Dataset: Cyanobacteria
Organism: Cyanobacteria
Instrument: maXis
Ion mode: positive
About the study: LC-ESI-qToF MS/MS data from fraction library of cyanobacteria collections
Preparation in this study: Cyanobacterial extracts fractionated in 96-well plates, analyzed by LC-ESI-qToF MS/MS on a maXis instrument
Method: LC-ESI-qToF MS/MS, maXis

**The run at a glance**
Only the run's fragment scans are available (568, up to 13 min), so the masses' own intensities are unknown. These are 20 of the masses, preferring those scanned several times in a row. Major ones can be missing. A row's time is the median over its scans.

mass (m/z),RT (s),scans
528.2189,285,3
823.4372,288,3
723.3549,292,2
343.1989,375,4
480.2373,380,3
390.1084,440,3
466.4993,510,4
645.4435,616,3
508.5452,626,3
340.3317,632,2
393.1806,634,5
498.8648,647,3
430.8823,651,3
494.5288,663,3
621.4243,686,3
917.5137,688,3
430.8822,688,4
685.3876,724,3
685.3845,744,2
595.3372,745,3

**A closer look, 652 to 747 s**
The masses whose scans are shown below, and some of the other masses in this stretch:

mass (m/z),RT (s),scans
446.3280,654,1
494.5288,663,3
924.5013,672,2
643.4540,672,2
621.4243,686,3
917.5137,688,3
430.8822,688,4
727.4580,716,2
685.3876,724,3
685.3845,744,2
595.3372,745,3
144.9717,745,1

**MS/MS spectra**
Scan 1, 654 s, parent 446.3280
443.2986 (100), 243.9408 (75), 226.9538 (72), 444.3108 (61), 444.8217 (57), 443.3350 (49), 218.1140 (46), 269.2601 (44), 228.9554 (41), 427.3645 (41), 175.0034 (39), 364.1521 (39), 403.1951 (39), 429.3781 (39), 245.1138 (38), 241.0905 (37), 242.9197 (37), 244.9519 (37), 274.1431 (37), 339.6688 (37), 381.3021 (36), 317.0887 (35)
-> Best ion formula, uncertain: C27H44NO4+.

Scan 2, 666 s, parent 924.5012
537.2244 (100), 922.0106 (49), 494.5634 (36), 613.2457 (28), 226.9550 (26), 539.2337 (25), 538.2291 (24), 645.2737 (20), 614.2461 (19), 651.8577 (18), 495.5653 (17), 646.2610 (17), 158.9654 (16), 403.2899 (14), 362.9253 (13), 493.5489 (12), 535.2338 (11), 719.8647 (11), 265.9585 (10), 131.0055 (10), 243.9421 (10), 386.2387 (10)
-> Best ion formula, uncertain: C55H71KN3O7+. This ion alone may not settle the call. (p = 0.52).
Assigned peaks: 613.2457 C37H38KN2O4+ | 386.2387 C17H37KN3O4+

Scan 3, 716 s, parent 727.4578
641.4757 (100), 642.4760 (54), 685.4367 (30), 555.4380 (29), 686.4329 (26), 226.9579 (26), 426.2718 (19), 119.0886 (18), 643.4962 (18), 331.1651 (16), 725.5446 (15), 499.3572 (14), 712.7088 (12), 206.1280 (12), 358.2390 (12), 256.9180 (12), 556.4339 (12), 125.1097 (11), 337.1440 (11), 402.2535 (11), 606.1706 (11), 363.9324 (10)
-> Best ion formula, uncertain: C39H68O10P+.

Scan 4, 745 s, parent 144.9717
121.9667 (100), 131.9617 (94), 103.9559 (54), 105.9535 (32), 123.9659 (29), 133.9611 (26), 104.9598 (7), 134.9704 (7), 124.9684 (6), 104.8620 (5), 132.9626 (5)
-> Reads as inorganic or metal-containing ion. (p = 0.80)

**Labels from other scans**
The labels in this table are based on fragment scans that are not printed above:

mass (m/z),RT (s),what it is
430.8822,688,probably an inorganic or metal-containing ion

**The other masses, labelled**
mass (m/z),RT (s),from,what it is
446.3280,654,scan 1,tentatively C27H44NO4+
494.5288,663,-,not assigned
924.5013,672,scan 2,tentatively C55H71KN3O7+
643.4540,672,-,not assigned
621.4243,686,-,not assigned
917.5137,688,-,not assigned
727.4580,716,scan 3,tentatively C39H68O10P+
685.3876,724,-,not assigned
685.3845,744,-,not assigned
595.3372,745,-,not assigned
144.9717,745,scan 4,probably an inorganic or metal-containing ion